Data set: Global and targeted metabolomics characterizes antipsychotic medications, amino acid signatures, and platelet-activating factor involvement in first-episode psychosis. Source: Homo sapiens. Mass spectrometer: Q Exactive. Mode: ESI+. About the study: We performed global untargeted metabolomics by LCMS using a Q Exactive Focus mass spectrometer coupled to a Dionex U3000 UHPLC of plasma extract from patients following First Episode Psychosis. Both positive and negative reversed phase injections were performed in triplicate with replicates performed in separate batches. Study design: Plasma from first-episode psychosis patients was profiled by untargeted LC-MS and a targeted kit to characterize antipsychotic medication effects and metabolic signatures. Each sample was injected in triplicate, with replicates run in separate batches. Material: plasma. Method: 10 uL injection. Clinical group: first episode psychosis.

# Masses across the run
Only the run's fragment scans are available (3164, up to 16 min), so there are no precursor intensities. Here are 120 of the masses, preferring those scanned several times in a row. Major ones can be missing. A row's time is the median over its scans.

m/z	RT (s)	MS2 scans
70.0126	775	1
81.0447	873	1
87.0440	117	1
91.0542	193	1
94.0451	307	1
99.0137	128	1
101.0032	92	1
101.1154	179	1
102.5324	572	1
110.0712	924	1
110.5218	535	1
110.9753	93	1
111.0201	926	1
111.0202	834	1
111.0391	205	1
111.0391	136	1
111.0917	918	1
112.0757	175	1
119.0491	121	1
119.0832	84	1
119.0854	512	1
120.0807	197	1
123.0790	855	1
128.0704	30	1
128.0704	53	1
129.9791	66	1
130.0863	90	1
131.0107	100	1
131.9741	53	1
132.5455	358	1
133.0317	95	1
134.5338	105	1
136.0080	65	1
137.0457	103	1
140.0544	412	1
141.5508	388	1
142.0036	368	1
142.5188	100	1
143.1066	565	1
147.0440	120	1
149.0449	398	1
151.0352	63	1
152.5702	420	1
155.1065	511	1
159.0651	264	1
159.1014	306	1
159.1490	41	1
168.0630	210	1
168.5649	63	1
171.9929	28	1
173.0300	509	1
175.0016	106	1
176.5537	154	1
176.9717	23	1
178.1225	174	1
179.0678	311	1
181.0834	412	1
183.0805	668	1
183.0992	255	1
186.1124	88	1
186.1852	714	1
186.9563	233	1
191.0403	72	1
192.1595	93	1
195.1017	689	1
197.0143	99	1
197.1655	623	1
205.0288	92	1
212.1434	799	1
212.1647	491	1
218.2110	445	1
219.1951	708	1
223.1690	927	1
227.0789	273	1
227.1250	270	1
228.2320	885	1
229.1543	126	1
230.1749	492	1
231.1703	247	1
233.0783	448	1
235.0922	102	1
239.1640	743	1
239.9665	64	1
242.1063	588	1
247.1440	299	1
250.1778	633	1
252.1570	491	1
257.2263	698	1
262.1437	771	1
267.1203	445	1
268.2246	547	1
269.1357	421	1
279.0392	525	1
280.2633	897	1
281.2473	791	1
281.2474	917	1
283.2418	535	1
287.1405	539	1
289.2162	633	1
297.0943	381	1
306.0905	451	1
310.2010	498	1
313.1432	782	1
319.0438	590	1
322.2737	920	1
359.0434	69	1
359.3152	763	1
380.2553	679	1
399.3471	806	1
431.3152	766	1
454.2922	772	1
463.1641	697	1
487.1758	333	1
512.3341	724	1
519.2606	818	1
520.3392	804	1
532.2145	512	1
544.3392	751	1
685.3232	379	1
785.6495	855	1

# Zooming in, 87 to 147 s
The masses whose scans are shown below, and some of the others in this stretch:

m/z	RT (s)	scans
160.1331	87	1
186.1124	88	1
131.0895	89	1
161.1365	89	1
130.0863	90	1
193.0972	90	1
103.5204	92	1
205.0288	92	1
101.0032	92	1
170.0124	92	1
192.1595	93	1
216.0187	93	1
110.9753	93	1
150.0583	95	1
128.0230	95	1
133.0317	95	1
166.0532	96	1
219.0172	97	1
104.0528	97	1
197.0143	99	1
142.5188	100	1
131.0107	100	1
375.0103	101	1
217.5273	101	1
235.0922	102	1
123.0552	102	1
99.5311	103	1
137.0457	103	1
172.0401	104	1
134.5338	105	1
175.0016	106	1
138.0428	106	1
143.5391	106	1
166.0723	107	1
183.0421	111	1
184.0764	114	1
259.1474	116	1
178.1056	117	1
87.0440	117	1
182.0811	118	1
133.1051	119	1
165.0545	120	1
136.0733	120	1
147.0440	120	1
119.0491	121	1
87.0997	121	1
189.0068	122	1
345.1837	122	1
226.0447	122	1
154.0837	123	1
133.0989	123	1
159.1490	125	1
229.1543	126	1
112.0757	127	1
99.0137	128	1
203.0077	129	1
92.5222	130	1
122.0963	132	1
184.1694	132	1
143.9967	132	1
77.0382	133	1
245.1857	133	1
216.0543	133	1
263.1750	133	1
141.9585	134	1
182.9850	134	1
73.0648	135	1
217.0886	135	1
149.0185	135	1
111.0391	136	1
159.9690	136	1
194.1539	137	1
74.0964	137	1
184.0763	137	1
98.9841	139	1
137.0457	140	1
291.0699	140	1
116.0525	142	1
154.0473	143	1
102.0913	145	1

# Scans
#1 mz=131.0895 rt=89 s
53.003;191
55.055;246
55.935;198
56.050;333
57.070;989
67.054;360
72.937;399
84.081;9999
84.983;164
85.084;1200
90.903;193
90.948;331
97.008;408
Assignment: C6H12NO2+; most likely C6H11NO2 as [M+H]+. No structure assigned. What was isolated is the M+1 isotope of that ion. Confidence 0.90.

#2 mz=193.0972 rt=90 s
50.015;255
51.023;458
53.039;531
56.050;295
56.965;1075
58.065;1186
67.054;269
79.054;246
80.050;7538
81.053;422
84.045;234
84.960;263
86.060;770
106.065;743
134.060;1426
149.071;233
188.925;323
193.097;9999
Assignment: Tentative: 3-Hydroxycotinine (C10H12N2O2, [M+H]+), CN1C(=O)C(O)CC1c1cccnc1, or a close isomer.
Peaks: 58.065 = C3H8N+ | 80.050 = C5H6N+ | 86.060 = C4H8NO+ | 106.065 = C7H8N+ loss of C3H5NO2 | 134.060 = C8H8NO+ loss of C2H5NO | 149.071 = C8H9N2O+ loss of C2H4O | 193.097 = C10H13N2O2+ precursor

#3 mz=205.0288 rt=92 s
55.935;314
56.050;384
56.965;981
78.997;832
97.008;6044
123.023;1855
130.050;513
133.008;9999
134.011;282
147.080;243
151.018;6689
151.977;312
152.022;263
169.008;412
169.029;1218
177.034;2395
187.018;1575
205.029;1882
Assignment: Mass differences fit H2O to 187.018, CO to 177.034. Fragments with one fitting formula: 130.050 C5H8NO3+. Formula: undetermined. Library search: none.

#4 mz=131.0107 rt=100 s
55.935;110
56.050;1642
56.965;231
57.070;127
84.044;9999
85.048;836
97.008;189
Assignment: Formula: undetermined. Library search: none.

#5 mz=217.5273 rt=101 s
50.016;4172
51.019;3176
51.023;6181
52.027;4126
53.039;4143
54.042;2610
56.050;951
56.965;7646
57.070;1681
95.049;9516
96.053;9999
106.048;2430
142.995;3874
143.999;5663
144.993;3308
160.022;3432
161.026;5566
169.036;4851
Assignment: Formula: undetermined. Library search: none.

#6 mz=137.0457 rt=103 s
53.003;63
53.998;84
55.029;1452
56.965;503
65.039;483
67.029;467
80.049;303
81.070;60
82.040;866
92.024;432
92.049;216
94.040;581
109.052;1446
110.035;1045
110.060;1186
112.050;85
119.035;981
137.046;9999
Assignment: C5H5N4O+; most likely C5H4N4O as [M+H]+. No structure assigned. Confidence 1.00. Class: Imidazopyrimidines.
Structure candidates for C5H4N4O [M+H]+, most likely first: Hypoxanthine, Oc1ncnc2nc[nH]c12 28% | Allopurinol, Oc1ncnc2n[nH]cc12 18% | 8H-purin-2-ol, Oc1ncc2c(n1)=NCN=2 14% | 3,4-dihydroimidazo[4,5-b]pyrazin-5-one, O=c1cnc2nc[nH]c2[nH]1 6% | 1H-imidazo[4,5-d][1,2,6]oxadiazepine, C1=NOC=Nc2nc[nH]c21 4% | not listed 30%
Peaks: 53.003 = C3HO+ loss of C2H4N4 | 53.998 = C2NO+ loss of C3H5N3 | 55.029 = C2H3N2+ loss of C3H2N2O | 67.029 = C3H3N2+ loss of C2H2N2O | 82.040 = C3H4N3+ loss of C2HNO | 92.024 = C4H2N3+ loss of CH3NO | 94.040 = C4H4N3+ loss of HNCO | 110.035 = C4H4N3O+ loss of HCN | 119.035 = C5H3N4+ loss of H2O | 137.046 = C5H5N4O+ precursor

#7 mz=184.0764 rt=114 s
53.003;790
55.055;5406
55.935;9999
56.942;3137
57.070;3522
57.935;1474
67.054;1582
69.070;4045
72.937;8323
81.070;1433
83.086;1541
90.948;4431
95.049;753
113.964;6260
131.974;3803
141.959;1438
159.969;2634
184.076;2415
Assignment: Formula: undetermined. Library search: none.

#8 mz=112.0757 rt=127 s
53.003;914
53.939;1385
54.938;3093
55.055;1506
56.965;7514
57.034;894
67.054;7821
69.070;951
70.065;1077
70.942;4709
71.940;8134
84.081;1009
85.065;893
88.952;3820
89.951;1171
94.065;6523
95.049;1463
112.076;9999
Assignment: Ion formula C6H10NO+; adduct and structure open. Much of the strong signal is not assigned to this ion.

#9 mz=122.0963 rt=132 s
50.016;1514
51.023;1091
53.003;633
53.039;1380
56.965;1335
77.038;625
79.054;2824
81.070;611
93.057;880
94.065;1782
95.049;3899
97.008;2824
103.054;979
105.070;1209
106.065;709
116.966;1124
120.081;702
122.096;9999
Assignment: C8H12N+; most likely C8H11N as [M+H]+. No structure assigned. Confidence 0.74.
Structure candidates for C8H11N [M+H]+, most likely first: 2-Ethylaniline, CCc1ccccc1N 21% | not listed 79%
Peaks: 50.016 = C4H2+• | 51.023 = C4H3+ loss of C4H9N | 53.039 = C4H5+ loss of C4H7N | 77.038 = C6H5+ loss of C2H7N | 79.054 = C6H7+ loss of C2H5N | 81.070 = C6H9+ loss of C2H3N | 93.057 = C6H7N+• | 94.065 = C6H8N+ loss of C2H4 | 105.070 = C8H9+ loss of NH3 | 106.065 = C7H8N+ loss of CH4 | 122.096 = C8H12N+ precursor

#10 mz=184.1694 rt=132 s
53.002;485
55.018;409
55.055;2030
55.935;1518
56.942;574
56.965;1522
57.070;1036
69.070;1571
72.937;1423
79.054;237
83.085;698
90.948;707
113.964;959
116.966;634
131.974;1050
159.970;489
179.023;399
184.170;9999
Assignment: Ion formula C11H22NO+; adduct and structure open.

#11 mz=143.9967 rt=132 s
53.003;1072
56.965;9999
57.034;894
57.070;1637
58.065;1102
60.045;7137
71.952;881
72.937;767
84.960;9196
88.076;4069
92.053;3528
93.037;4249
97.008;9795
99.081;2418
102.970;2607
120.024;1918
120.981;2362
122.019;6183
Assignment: Formula: undetermined. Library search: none.

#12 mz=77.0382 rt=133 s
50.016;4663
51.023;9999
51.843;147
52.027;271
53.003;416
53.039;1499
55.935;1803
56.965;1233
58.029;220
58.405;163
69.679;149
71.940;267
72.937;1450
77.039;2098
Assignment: [M+H-H2O]+ of C6H6O; best candidate, uncertain: Phenol, Oc1ccccc1. Confidence 0.68.
Structure candidates for C6H6O [M+H-H2O]+, most likely first: Phenol, Oc1ccccc1 68% | not listed 32%
Peaks: 50.016 = C4H2+• | 51.023 = C4H3+ loss of C2H2 | 77.039 = C6H5+ precursor

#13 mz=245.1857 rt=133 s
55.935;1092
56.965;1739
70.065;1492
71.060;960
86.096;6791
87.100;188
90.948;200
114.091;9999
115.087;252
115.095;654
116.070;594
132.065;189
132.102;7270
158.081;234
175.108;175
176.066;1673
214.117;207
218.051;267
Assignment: C12H25N2O3+; most likely C12H24N2O3 as [M+H]+. No structure assigned. Confidence 0.92. Class: Carboxylic acids and derivatives.
Structure candidates for C12H24N2O3 [M+H]+, most likely first: 2-(6-aminohexanoylamino)-4-methylpentanoic acid, CC(C)CC(NC(=O)CCCCCN)C(=O)O 7% | 6-[(2-amino-4-methylpentanoyl)amino]hexanoic acid, CC(C)CC(N)C(=O)NCCCCCC(=O)O 4% | not listed 89%
Peaks: 70.065 = C4H8N+ | 71.060 = C3H7N2+ | 86.096 = C5H12N+ | 114.091 = C6H12NO+ | 116.070 = C5H10NO2+ | 132.102 = C6H14NO2+

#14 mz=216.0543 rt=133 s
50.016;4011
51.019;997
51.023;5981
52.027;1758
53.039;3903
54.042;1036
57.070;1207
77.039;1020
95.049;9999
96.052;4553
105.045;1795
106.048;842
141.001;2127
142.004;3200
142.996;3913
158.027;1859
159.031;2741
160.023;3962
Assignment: Fragments with one fitting formula: 105.045 C6H5N2+, 77.039 C6H5+, 57.070 C4H9+, 53.039 C4H5+, 51.023 C4H3+. Formula: undetermined. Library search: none.

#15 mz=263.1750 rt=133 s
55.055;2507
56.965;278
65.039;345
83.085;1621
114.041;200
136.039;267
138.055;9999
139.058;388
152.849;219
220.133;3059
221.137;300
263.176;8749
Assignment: Ion formula probably C15H23N2O2+. Confidence 0.61.
Structure candidates for C15H22N2O2 [M+H]+, most likely first: 4-(2-aminoethoxy)-N-cyclohexylbenzamide, NCCOc1ccc(C(=O)NC2CCCCC2)cc1 10% | not listed 90%
Peaks: 55.055 = C4H7+ | 83.085 = C6H11+ | 138.055 = C7H8NO2+ | 220.133 = C13H18NO2+ loss of C2H5N | 263.176 = C15H23N2O2+ precursor

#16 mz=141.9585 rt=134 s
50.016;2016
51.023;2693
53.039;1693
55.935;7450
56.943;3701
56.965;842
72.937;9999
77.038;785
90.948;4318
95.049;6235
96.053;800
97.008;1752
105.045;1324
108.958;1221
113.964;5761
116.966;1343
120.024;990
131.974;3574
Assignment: Reads as iron adduct ion (FeC3H4NO2+). Confidence 0.97.

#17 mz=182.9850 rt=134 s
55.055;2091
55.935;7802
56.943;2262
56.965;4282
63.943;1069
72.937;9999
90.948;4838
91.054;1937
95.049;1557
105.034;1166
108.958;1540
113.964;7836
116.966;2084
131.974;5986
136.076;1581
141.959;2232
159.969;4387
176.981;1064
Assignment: Reads as inorganic or metal-containing ion. Confidence 0.80.

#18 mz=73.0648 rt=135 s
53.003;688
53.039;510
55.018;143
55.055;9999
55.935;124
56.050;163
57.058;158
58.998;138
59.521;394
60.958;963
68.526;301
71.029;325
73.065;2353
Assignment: C4H9O+; most likely C4H8O as [M+H]+. No structure assigned. Confidence 0.95.
Structure candidates for C4H8O [M+H]+, most likely first: Tetrahydrofuran, C1CCOC1 34% | Butanone, CCC(C)=O 8% | 2-methylpropanal, CC(C)C=O 6% | Cyclobutanol, OC1CCC1 3% | not listed 49%
Peaks: 55.055 = C4H7+ loss of H2O | 73.065 = C4H9O+ precursor

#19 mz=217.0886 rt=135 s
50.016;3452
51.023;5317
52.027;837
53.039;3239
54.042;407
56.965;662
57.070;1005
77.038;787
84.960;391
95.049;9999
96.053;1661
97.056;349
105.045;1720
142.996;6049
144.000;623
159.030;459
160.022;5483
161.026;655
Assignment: Fragments with one fitting formula: 57.070 C4H9+, 53.039 C4H5+, 51.023 C4H3+. Formula: undetermined. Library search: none.

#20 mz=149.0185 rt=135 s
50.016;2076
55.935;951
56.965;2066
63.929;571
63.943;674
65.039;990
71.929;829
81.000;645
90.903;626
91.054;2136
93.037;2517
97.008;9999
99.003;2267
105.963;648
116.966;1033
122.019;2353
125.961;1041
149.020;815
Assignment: Reads as inorganic or metal-containing ion. A better scan would help confirm this. Confidence 0.78.

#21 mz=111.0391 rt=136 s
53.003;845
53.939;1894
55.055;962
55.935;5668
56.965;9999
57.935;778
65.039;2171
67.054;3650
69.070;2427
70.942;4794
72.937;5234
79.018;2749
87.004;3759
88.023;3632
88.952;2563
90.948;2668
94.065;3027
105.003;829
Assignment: Formula: undetermined. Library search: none.

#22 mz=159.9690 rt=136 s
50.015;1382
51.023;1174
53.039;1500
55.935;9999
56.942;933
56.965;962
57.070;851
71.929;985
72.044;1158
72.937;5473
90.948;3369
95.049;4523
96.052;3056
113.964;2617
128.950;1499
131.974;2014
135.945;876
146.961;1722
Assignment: Reads as iron adduct ion (FeC3H6NO3+). Confidence 0.97.

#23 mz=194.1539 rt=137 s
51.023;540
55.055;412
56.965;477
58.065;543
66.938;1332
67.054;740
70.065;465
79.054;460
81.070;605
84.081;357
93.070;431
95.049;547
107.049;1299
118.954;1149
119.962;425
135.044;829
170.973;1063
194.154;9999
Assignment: Ion formula probably C12H20NO+. A better scan would help confirm this. Confidence 0.86.
Peaks: 51.023 = C4H3+ | 55.055 = C4H7+ | 58.065 = C3H8N+ | 67.054 = C5H7+ | 70.065 = C4H8N+ | 79.054 = C6H7+ | 81.070 = C6H9+ | 84.081 = C5H10N+ | 93.070 = C7H9+ | 95.049 = C6H7O+ loss of C6H13N | 107.049 = C7H7O+ loss of C5H13N | 194.154 = C12H20NO+ precursor

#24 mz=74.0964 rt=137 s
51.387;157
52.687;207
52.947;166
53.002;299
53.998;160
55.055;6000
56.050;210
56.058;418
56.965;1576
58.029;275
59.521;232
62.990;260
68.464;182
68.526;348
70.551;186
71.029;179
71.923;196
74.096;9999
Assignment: Ion formula probably C4H12N+.

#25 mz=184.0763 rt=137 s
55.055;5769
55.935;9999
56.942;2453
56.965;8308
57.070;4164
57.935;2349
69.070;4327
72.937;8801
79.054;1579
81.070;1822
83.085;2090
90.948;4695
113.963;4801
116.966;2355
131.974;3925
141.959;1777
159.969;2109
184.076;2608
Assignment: Formula: undetermined. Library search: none.

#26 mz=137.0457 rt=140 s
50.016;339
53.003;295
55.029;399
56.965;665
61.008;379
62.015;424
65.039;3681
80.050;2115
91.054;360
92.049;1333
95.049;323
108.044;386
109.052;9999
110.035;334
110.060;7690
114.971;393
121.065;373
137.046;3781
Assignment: C5H5N4O+; most likely C5H4N4O as [M+H]+. No structure assigned.

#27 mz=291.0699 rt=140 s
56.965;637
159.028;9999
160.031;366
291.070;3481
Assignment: Ion formula probably C10H12N4NaO5+. Confidence 0.55.
Structure candidates for C10H12N4O5 [M+Na]+, most likely first: Inosine, O=c1nc[nH]c2c1ncn2C1OC(CO)C(O)C1O 38% | not listed 62%
Peaks: 159.028 = C5H4N4NaO+ | 291.070 = C10H12N4NaO5+ precursor

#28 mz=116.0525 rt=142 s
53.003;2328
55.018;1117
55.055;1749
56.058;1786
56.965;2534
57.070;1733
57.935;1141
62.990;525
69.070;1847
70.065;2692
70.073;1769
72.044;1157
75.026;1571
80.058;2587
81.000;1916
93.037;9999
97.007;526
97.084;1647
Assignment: Reads as aluminium adduct ion (AlC3H9N2O+). A better scan would help confirm this. Confidence 0.62.

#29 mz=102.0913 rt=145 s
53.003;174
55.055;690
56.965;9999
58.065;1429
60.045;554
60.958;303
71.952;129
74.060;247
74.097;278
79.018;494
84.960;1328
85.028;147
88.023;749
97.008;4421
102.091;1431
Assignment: Ion formula probably C5H12NO+. Much of the strong signal is not assigned to this ion.

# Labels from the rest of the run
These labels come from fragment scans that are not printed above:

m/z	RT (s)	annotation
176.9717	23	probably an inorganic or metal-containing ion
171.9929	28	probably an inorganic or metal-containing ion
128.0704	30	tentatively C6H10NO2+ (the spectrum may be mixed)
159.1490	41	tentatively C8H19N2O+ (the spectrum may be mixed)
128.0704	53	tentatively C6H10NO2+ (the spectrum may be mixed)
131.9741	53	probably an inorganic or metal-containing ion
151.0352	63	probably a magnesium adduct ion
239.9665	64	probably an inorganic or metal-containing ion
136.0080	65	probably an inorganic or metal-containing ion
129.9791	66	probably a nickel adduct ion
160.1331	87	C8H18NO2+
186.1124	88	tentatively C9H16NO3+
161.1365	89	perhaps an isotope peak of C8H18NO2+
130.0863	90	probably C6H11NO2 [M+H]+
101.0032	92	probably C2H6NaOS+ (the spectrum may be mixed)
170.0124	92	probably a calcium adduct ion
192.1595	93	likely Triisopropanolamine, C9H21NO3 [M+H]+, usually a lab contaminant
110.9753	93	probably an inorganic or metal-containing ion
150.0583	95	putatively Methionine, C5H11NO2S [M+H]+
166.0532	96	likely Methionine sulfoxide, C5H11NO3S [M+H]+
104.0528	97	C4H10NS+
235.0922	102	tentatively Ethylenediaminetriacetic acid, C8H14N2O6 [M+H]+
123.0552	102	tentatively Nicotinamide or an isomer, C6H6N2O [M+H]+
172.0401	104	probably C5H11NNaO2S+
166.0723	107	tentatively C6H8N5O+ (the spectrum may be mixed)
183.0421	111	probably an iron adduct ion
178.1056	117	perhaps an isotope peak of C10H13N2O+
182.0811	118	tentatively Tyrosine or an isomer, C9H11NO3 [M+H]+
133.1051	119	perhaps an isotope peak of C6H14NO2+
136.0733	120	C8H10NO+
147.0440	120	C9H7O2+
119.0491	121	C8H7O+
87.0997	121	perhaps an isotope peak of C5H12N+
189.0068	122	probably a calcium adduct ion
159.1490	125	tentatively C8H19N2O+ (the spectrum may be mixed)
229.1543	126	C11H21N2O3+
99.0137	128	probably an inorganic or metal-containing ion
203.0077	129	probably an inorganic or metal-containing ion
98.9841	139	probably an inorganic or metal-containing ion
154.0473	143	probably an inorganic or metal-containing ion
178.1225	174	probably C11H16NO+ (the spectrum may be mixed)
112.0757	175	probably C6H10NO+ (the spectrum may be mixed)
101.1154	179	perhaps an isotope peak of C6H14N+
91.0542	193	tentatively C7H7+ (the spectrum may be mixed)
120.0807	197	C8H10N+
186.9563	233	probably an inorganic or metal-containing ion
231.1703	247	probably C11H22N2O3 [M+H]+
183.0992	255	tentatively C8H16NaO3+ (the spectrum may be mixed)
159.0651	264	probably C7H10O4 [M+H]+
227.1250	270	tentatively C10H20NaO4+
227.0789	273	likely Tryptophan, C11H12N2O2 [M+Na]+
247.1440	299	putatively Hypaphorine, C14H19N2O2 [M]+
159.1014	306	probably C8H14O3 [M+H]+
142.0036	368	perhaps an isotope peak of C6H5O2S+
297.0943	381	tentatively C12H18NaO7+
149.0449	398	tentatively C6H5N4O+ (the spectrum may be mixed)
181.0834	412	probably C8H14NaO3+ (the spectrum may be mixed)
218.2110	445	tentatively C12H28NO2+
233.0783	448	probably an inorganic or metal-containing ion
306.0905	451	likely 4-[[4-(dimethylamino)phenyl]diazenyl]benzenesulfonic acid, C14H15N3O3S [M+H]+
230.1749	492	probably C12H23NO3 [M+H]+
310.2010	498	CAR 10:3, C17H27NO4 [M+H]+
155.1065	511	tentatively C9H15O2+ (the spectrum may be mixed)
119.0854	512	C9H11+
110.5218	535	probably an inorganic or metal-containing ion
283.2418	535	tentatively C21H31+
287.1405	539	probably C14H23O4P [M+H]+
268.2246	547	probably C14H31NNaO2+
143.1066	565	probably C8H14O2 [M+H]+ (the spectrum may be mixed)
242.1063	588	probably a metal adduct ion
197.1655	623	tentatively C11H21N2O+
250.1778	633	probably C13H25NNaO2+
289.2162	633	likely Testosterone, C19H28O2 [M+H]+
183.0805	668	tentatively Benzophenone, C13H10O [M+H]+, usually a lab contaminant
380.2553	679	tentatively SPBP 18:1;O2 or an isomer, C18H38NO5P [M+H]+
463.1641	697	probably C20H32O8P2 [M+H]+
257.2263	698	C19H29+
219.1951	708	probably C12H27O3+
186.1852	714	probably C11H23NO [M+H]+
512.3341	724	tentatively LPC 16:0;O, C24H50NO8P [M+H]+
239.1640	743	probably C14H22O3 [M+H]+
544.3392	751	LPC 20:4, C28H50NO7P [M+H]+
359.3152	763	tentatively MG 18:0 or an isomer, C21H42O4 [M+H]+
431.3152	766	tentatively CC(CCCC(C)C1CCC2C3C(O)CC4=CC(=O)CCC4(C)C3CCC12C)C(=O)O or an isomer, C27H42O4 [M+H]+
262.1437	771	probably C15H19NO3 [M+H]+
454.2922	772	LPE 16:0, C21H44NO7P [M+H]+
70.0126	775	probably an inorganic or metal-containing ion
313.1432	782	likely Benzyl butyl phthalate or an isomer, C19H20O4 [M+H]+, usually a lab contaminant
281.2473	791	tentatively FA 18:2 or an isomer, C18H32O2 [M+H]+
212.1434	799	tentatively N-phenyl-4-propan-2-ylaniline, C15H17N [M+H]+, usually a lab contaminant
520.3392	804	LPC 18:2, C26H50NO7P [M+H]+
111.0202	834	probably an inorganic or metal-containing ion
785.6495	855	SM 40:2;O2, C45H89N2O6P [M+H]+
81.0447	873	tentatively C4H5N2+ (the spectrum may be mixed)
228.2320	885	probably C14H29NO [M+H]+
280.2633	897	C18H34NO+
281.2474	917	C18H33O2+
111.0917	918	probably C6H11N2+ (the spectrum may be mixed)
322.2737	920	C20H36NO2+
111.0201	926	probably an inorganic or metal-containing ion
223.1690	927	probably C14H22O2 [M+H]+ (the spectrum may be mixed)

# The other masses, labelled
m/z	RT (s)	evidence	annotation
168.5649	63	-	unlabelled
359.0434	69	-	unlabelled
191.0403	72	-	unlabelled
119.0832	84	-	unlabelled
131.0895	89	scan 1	perhaps an isotope peak of C6H12NO2+
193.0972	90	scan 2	tentatively 3-Hydroxycotinine or an isomer, C10H12N2O2 [M+H]+
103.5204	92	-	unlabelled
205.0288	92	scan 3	unlabelled
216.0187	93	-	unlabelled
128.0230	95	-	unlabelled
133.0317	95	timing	probably [M+H-NH3]+ of the molecule that gives 150.0583 (putatively Methionine)
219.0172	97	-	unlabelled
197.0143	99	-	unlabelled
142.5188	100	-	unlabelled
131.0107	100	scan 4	unlabelled
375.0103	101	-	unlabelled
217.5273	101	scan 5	unlabelled
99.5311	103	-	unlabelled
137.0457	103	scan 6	probably C5H4N4O [M+H]+
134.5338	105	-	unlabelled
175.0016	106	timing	probably [M+K]+ of the molecule that gives 137.0457 (C5H4N4O)
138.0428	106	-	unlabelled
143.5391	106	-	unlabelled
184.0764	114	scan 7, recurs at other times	unlabelled (perhaps background, or a peak's tail)
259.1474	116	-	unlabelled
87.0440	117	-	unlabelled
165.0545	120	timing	probably [M+H-NH3]+ of the molecule that gives 182.0811 (tentatively Tyrosine or an isomer)
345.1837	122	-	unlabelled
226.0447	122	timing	probably [M+2Na-H]+ of the molecule that gives 182.0811 (tentatively Tyrosine or an isomer)
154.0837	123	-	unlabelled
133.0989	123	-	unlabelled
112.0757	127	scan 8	probably C6H10NO+ (the spectrum may be mixed)
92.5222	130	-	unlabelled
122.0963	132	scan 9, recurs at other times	probably C8H11N [M+H]+ (perhaps background, or a peak's tail)
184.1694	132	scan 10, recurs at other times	probably C11H22NO+ (perhaps background, or a peak's tail)
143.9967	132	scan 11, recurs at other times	unlabelled (perhaps background, or a peak's tail)
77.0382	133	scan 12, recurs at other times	tentatively Phenol, C6H6O [M+H-H2O]+ (perhaps background, or a peak's tail)
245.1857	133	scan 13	probably C12H24N2O3 [M+H]+
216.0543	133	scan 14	unlabelled
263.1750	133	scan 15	tentatively C15H23N2O2+
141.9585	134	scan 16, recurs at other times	probably an iron adduct ion (perhaps background, or a peak's tail)
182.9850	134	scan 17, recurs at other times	probably an inorganic or metal-containing ion (perhaps background, or a peak's tail)
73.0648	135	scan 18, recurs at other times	probably C4H8O [M+H]+ (perhaps background, or a peak's tail)
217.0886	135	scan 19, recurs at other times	unlabelled (perhaps background, or a peak's tail)
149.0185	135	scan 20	probably an inorganic or metal-containing ion
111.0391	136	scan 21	unlabelled
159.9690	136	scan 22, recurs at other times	probably an iron adduct ion (perhaps background, or a peak's tail)
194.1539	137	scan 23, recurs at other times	tentatively C12H20NO+ (perhaps background, or a peak's tail)
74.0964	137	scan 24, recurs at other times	tentatively C4H12N+ (perhaps background, or a peak's tail)
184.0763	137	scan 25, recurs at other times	unlabelled (perhaps background, or a peak's tail)
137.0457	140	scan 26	probably C5H4N4O [M+H]+
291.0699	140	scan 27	tentatively C10H12N4NaO5+
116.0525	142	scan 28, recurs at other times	probably an aluminium adduct ion (perhaps background, or a peak's tail)
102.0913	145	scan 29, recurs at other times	tentatively C5H12NO+ (the spectrum may be mixed) (perhaps background, or a peak's tail)
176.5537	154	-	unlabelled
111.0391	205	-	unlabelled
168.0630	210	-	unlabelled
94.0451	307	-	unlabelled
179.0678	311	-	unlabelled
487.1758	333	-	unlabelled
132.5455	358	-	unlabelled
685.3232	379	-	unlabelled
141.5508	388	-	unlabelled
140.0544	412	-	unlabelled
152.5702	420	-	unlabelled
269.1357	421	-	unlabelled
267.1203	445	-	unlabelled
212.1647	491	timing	probably [M+H-H2O]+ of the molecule that gives 230.1749 (C12H23NO3)
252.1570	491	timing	probably [M+Na]+ of the molecule that gives 230.1749 (C12H23NO3)
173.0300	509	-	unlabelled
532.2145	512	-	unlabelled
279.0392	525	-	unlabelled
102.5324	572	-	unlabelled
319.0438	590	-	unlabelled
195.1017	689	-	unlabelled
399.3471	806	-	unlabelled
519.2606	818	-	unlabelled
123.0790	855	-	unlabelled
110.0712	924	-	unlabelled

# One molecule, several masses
- At 95 s, 2 masses probably come from one molecule, putatively Methionine (C5H11NO2S): 150.0583 [M+H]+ and 133.0317 [M+H-NH3]+.
- At 103 s, 2 masses probably come from one molecule, C5H4N4O: 137.0457 [M+H]+ and 175.0016 [M+K]+.
- At 118 s, 3 masses probably come from one molecule, tentatively Tyrosine or an isomer (C9H11NO3): 182.0811 [M+H]+, 226.0447 [M+2Na-H]+ and 165.0545 [M+H-NH3]+.
- At 492 s, 3 masses probably come from one molecule, C12H23NO3: 230.1749 [M+H]+, 252.1570 [M+Na]+ and 212.1647 [M+H-H2O]+.